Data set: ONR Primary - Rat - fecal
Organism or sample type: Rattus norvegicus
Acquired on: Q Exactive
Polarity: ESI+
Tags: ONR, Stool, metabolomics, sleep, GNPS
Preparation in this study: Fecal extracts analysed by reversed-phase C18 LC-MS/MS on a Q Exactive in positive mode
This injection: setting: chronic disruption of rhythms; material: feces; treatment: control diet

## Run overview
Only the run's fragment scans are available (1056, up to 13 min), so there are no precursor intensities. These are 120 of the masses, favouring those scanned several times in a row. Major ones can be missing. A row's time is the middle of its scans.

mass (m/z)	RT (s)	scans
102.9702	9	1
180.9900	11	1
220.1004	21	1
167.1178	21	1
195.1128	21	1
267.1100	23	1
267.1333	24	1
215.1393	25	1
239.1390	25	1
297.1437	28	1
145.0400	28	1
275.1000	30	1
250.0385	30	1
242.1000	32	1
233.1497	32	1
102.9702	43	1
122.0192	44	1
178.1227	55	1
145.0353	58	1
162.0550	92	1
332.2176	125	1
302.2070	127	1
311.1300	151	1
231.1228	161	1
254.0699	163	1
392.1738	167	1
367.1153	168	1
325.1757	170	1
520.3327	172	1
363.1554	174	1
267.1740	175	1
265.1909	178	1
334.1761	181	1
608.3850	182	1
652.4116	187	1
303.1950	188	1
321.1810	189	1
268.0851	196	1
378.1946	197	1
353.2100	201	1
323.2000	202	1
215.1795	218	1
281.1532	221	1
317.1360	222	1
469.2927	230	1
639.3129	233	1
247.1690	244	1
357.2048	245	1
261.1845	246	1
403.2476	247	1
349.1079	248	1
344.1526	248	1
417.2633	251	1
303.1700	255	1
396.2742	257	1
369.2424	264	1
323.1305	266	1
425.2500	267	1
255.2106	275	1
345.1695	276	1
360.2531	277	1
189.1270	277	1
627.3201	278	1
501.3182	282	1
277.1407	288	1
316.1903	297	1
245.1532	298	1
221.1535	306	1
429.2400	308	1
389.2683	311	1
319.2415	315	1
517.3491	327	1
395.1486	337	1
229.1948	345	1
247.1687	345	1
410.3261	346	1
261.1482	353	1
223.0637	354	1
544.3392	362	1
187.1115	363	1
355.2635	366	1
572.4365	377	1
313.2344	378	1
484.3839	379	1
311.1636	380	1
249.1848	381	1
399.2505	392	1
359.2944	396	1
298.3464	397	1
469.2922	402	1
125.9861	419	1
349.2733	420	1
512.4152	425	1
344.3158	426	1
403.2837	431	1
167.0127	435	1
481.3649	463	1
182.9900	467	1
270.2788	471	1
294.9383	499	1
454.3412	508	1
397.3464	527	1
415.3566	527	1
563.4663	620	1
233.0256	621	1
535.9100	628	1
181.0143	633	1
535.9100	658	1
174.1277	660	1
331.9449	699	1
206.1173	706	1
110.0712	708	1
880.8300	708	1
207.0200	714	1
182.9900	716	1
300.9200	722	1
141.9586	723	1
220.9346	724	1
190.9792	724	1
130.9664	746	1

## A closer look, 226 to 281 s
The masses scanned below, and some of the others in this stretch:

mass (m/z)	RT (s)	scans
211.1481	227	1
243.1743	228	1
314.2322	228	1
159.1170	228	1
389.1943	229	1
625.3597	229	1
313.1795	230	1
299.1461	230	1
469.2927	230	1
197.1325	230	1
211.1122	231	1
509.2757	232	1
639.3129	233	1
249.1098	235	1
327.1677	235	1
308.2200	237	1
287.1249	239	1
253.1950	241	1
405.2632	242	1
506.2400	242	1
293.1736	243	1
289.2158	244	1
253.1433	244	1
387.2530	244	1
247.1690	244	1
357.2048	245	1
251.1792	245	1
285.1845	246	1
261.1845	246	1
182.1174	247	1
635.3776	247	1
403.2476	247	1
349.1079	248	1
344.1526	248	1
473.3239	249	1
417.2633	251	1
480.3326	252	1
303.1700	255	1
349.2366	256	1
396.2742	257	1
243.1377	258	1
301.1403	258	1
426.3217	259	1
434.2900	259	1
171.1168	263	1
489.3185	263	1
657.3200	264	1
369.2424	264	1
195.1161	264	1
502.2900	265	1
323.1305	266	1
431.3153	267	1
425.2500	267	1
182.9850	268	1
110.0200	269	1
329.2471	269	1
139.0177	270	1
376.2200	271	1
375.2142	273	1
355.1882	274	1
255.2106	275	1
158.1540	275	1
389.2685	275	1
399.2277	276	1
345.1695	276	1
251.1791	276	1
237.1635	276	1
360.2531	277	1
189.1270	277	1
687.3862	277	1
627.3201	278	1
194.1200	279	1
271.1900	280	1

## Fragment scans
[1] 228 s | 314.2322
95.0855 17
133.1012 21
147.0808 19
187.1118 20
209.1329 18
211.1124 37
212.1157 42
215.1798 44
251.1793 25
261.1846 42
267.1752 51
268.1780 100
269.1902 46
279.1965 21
Composition C17H32NO4+; not identified further. A better scan would help confirm this. Much of the strong signal is not assigned to this ion.

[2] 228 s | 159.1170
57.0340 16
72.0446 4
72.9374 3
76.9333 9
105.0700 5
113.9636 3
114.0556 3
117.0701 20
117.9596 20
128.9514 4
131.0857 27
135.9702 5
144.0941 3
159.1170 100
Composition C12H15+; not identified further. A better scan would help confirm this.

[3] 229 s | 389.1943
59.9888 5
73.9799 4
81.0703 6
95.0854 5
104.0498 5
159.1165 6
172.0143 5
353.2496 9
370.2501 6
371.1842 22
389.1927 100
Tentative composition C20H30NaO6+. A better scan would help confirm this. (p = 0.83).
Peaks: 81.0703: C6H9+; 95.0854: C7H11+; 159.1165: C12H15+; 371.1842: C20H28NaO5+; 389.1927: precursor

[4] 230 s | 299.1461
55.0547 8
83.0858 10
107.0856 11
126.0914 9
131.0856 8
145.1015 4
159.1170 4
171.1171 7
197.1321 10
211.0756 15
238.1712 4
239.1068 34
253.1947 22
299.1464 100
Fragments with one fitting formula: 171.1171 C13H15+, 159.1170 C12H15+, 145.1015 C11H13+, 131.0856 C10H11+, 126.0914 C7H12NO+, 107.0856 C8H11+, 83.0858 C6H11+, 55.0547 C4H7+.

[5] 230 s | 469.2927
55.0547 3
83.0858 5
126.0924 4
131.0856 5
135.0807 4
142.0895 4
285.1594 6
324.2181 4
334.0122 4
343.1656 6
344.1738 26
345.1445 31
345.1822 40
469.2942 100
Tentative composition C27H42NaO5+. This ion alone may not settle the call.

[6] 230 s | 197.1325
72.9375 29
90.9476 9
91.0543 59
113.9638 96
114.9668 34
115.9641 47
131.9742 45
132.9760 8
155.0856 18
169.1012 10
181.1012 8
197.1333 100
Composition C15H17+; not identified further. A better scan would help confirm this.

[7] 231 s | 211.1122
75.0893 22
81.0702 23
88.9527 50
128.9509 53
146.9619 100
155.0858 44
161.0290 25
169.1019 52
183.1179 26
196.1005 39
Composition C15H15O+; not identified further. A better scan would help confirm this.

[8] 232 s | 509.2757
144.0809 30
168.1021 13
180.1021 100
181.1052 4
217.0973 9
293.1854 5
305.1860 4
Fragments with one fitting formula: 144.0809 C10H10N+. Ranked ion formulas (unconfirmed): C28H37N4O5+ 0.26.

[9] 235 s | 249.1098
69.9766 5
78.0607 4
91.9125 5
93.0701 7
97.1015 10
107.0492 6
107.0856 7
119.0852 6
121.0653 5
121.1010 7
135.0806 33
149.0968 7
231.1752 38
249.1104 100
Tentative composition C12H18NaO4+. A better scan would help confirm this. (p = 0.69).
Peaks: 93.0701: C7H9+; 97.1015: C7H13+; 107.0492: C7H7O+; 107.0856: C8H11+; 119.0852: C9H11+; 121.0653: C8H9O+; 121.1010: C9H13+; 135.0806: C9H11O+; 149.0968: C10H13O+; 249.1104: precursor

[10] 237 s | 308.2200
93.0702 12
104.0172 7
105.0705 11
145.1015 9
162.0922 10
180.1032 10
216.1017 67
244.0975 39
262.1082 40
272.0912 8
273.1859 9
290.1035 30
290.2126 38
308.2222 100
Fragments with one fitting formula: 105.0705 C8H9+, 93.0702 C7H9+.

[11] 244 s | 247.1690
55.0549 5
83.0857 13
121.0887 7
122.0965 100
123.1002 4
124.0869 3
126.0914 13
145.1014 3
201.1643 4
Composition C16H23O2+; not identified further. A better scan would help confirm this. Much of the strong signal is not assigned to this ion.

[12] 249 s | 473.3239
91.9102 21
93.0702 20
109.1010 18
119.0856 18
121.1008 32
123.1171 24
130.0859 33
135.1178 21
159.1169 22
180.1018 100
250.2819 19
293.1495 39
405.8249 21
Fragments with one fitting formula: 159.1169 C12H15+, 123.1171 C9H15+, 121.1008 C9H13+, 119.0856 C9H11+, 109.1010 C8H13+, 93.0702 C7H9+.

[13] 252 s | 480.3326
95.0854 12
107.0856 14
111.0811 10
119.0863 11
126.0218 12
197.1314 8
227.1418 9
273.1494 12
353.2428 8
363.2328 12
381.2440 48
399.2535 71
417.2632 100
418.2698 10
Likely formula C27H42O6 ([M+NH4]+, ion C27H46NO6+). (p = 0.80).
Peaks: 95.0854: C7H11+; 107.0856: C8H11+; 111.0811: C7H11O+; 119.0863: C9H11+; 363.2328: C25H31O2+; 381.2440: C25H33O3+; 399.2535: C25H35O4+; 417.2632: C25H37O5+

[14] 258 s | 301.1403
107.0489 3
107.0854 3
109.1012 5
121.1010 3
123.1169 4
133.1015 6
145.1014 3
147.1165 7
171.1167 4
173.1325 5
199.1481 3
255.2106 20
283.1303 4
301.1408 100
Likely formula C16H22O4 ([M+Na]+, ion C16H22NaO4+). (p = 0.81).
Peaks: 107.0489: C7H7O+; 107.0854: C8H11+; 109.1012: C8H13+; 121.1010: C9H13+; 123.1169: C9H15+; 133.1015: C10H13+; 145.1014: C11H13+; 147.1165: C11H15+; 171.1167: C13H15+; 173.1325: C13H17+; 199.1481: C15H19+; 283.1303: C16H20NaO3+; 301.1408: precursor

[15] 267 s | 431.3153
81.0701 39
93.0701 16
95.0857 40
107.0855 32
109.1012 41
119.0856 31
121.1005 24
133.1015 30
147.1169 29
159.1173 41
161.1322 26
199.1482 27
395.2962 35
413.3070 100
Likely CC(CCCC(CO)C(=O)O)C1CCC2C3C(O)CC4CC(O)CCC4(C)C3CC(O)C12C or a close isomer (C27H46O6, [M+H-2H2O]+). (p = 0.86). Likely class: Steroids and steroid derivatives.
Candidates for C27H46O6 [M+H-2H2O]+, with the chance of each: CC(CCCC(CO)C(=O)O)C1CCC2C3C(O)CC4CC(O)CCC4(C)C3CC(O)C12C: 0.31; CC(CCC(O)C(C)C(=O)O)C1CCC2C3C(O)CC4CC(O)CCC4(C)C3CC(O)C12C: 0.07; CC(CC(O)CC(C)C1CCC2C3C(O)CC4CC(O)CCC4(C)C3CC(O)C12C)C(=O)O: 0.04; other: 0.58
Peaks: 81.0701: C6H9+; 93.0701: C7H9+; 95.0857: C7H11+; 107.0855: C8H11+; 109.1012: C8H13+; 119.0856: C9H11+; 121.1005: C9H13+; 133.1015: C10H13+; 147.1169: C11H15+; 159.1173: C12H15+; 161.1322: C12H17+; 199.1482: C15H19+; 395.2962: C27H39O2+; 413.3070: C27H41O3+

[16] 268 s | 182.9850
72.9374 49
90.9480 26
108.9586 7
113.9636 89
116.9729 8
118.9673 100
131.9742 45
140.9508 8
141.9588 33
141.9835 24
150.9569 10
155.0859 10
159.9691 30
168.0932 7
Reads as inorganic or metal-containing ion. (p = 0.80)

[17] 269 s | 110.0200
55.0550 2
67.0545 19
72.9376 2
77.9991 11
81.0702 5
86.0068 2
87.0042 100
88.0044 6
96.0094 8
Unknown.

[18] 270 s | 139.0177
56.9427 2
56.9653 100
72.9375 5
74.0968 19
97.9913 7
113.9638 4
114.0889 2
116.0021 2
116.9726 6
Reads as inorganic or metal-containing ion. (p = 0.80)

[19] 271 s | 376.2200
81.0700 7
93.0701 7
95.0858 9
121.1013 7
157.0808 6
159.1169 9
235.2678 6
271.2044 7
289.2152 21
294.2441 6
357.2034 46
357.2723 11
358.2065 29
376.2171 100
Fragments with one fitting formula: 159.1169 C12H15+, 121.1013 C9H13+, 95.0858 C7H11+, 93.0701 C7H9+, 81.0700 C6H9+.

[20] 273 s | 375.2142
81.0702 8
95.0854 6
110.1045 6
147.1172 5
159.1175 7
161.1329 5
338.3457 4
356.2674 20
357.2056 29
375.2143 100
Likely formula C20H32O5 ([M+Na]+, ion C20H32NaO5+).

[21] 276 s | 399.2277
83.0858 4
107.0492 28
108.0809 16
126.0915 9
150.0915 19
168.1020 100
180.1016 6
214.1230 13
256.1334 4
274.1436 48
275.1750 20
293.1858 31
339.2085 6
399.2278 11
Likely formula C23H30N2O4 ([M+H]+, ion C23H31N2O4+). (p = 0.84).
Peaks: 83.0858: C6H11+; 107.0492: C7H7O+; 108.0809: C7H10N+; 126.0915: C7H12NO+; 150.0915: C9H12NO+; 168.1020: C9H14NO2+; 180.1016: C10H14NO2+; 214.1230: C14H16NO+; 256.1334: C16H18NO2+; 274.1436: C16H20NO3+; 275.1750: C16H23N2O2+; 293.1858: C16H25N2O3+; 399.2278: precursor

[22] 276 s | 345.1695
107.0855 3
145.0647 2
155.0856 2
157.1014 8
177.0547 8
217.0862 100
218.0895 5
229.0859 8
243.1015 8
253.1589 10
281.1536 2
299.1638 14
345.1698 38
Composition C20H25O5+; not identified further. (p = 1.00). Likely class: Prenol lipids.
Peaks: 157.1014: C12H13+; 177.0547: C10H9O3+; 217.0862: C13H13O3+; 229.0859: C14H13O3+; 243.1015: C15H15O3+; 253.1589: C18H21O+; 299.1638: C19H23O3+; 345.1698: precursor

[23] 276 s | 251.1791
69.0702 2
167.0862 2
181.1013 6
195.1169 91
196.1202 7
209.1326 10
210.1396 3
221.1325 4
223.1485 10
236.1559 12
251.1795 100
Composition C19H23+; not identified further. (p = 0.99).
Peaks: 181.1013: C14H13+; 195.1169: C15H15+; 209.1326: C16H17+; 221.1325: C17H17+; 223.1485: C17H19+; 236.1559: C18H20+•; 251.1795: precursor

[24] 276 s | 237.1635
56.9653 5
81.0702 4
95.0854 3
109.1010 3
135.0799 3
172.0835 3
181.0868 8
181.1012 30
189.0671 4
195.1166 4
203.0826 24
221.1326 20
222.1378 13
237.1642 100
Composition C18H21+; not identified further. (p = 0.96).
Peaks: 81.0702: C6H9+; 95.0854: C7H11+; 109.1010: C8H13+; 181.1012: C14H13+; 195.1166: C15H15+; 221.1326: C17H17+; 237.1642: precursor

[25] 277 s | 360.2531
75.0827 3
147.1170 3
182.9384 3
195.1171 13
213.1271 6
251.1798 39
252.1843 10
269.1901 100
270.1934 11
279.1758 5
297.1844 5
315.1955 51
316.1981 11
Composition C22H34NO3+; not identified further. (p = 1.00).
Peaks: 195.1171: C15H15+; 213.1271: C15H17O+; 251.1798: C19H23+; 269.1901: C19H25O+; 297.1844: C20H25O2+; 315.1955: C20H27O3+

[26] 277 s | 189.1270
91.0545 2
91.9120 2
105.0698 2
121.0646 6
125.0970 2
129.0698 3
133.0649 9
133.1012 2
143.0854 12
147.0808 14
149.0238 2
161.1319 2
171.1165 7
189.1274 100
Composition C13H17O+; not identified further. (p = 1.00).
Peaks: 91.0545: C7H7+; 105.0698: C8H9+; 121.0646: C8H9O+; 125.0970: C8H13O+; 129.0698: C10H9+; 133.0649: C9H9O+; 133.1012: C10H13+; 143.0854: C11H11+; 147.0808: C10H11O+; 161.1319: C12H17+; 171.1165: C13H15+; 189.1274: precursor

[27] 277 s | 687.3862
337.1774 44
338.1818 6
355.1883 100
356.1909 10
Composition C40H56NaO8+; not identified further. (p = 0.96).
Peaks: 337.1774: C20H26NaO3+; 355.1883: C20H28NaO4+

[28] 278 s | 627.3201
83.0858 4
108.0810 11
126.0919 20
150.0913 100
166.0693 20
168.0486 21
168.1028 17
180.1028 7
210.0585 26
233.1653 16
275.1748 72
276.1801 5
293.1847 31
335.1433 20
Likely formula C33H46N4O6S ([M+H]+, ion C33H47N4O6S+). (p = 0.81).
Peaks: 108.0810: C7H10N+; 126.0919: C7H12NO+; 150.0913: C9H12NO+; 166.0693: C9H12NS+; 168.0486: C8H10NOS+; 168.1028: C9H14NO2+; 180.1028: C10H14NO2+; 210.0585: C10H12NO2S+; 233.1653: C14H21N2O+; 275.1748: C16H23N2O2+

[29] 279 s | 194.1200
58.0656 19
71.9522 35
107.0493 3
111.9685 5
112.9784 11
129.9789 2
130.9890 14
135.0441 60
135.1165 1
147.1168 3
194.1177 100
Likely formula C11H15NO2 ([M+H]+, ion C11H16NO2+). (p = 0.84).
Peaks: 58.0656: C3H8N+; 107.0493: C7H7O+; 135.0441: C8H7O2+; 194.1177: precursor

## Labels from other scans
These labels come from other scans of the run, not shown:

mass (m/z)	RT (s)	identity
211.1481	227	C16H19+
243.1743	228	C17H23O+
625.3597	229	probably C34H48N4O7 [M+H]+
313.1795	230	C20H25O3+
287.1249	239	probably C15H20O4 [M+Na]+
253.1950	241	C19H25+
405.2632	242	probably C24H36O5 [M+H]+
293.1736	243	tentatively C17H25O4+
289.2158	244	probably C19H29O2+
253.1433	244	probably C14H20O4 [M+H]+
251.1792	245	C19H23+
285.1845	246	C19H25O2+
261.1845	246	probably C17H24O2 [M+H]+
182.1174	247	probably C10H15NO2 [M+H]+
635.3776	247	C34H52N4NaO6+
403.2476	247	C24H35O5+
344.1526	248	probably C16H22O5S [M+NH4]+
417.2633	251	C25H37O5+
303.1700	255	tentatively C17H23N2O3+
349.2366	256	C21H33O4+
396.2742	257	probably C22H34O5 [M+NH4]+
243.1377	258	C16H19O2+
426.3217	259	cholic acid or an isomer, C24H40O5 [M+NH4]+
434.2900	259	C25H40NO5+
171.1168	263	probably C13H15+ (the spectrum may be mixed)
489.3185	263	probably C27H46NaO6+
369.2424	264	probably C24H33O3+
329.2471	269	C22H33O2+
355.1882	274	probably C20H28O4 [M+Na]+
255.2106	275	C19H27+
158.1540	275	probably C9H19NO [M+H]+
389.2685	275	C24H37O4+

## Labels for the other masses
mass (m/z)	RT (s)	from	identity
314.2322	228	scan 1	probably C17H32NO4+ (the spectrum may be mixed)
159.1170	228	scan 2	probably C12H15+
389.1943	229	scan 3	tentatively C20H30NaO6+
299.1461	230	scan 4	unknown
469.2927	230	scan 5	tentatively C27H42NaO5+
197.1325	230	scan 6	probably C15H17+
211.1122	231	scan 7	probably C15H15O+
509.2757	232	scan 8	unknown
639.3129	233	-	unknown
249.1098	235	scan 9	tentatively C12H18NaO4+
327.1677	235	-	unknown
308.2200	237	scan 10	unknown
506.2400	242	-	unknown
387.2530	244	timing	probably [M+H-H2O]+ of the molecule that gives 405.2632 (C24H36O5)
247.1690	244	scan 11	probably C16H23O2+ (the spectrum may be mixed)
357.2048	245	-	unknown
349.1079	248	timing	probably [M+Na]+ of the molecule that gives 344.1526 (C16H22O5S)
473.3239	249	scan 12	unknown
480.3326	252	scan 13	probably C27H42O6 [M+NH4]+
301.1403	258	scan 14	probably C16H22O4 [M+Na]+
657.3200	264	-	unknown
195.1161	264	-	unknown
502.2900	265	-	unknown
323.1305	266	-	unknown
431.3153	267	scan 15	likely CC(CCCC(CO)C(=O)O)C1CCC2C3C(O)CC4CC(O)CCC4(C)C3CC(O)C12C or an isomer, C27H46O6 [M+H-2H2O]+
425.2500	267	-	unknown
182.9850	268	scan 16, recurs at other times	probably an inorganic or metal-containing ion (perhaps background, or a peak's tail)
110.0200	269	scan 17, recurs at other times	unknown (perhaps background, or a peak's tail)
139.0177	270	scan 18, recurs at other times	probably an inorganic or metal-containing ion (perhaps background, or a peak's tail)
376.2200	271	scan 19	unknown
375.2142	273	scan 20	probably C20H32O5 [M+Na]+
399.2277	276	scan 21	probably C23H30N2O4 [M+H]+
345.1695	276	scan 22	C20H25O5+
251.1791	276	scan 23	C19H23+
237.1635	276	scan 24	C18H21+
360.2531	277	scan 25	C22H34NO3+
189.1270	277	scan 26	C13H17O+
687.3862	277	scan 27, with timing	probably [2M+Na]+ of the molecule that gives 355.1882 (C20H28O4)
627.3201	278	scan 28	probably C33H46N4O6S [M+H]+
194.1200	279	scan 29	probably C11H15NO2 [M+H]+
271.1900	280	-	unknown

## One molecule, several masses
- At 242 s, 2 masses probably come from one molecule, C24H36O5: 405.2632 [M+H]+ and 387.2530 [M+H-H2O]+.
- At 248 s, 2 masses probably come from one molecule, C16H22O5S: 344.1526 [M+NH4]+ and 349.1079 [M+Na]+.
- At 274 s, 2 masses probably come from one molecule, C20H28O4: 355.1882 [M+Na]+ and 687.3862 [2M+Na]+.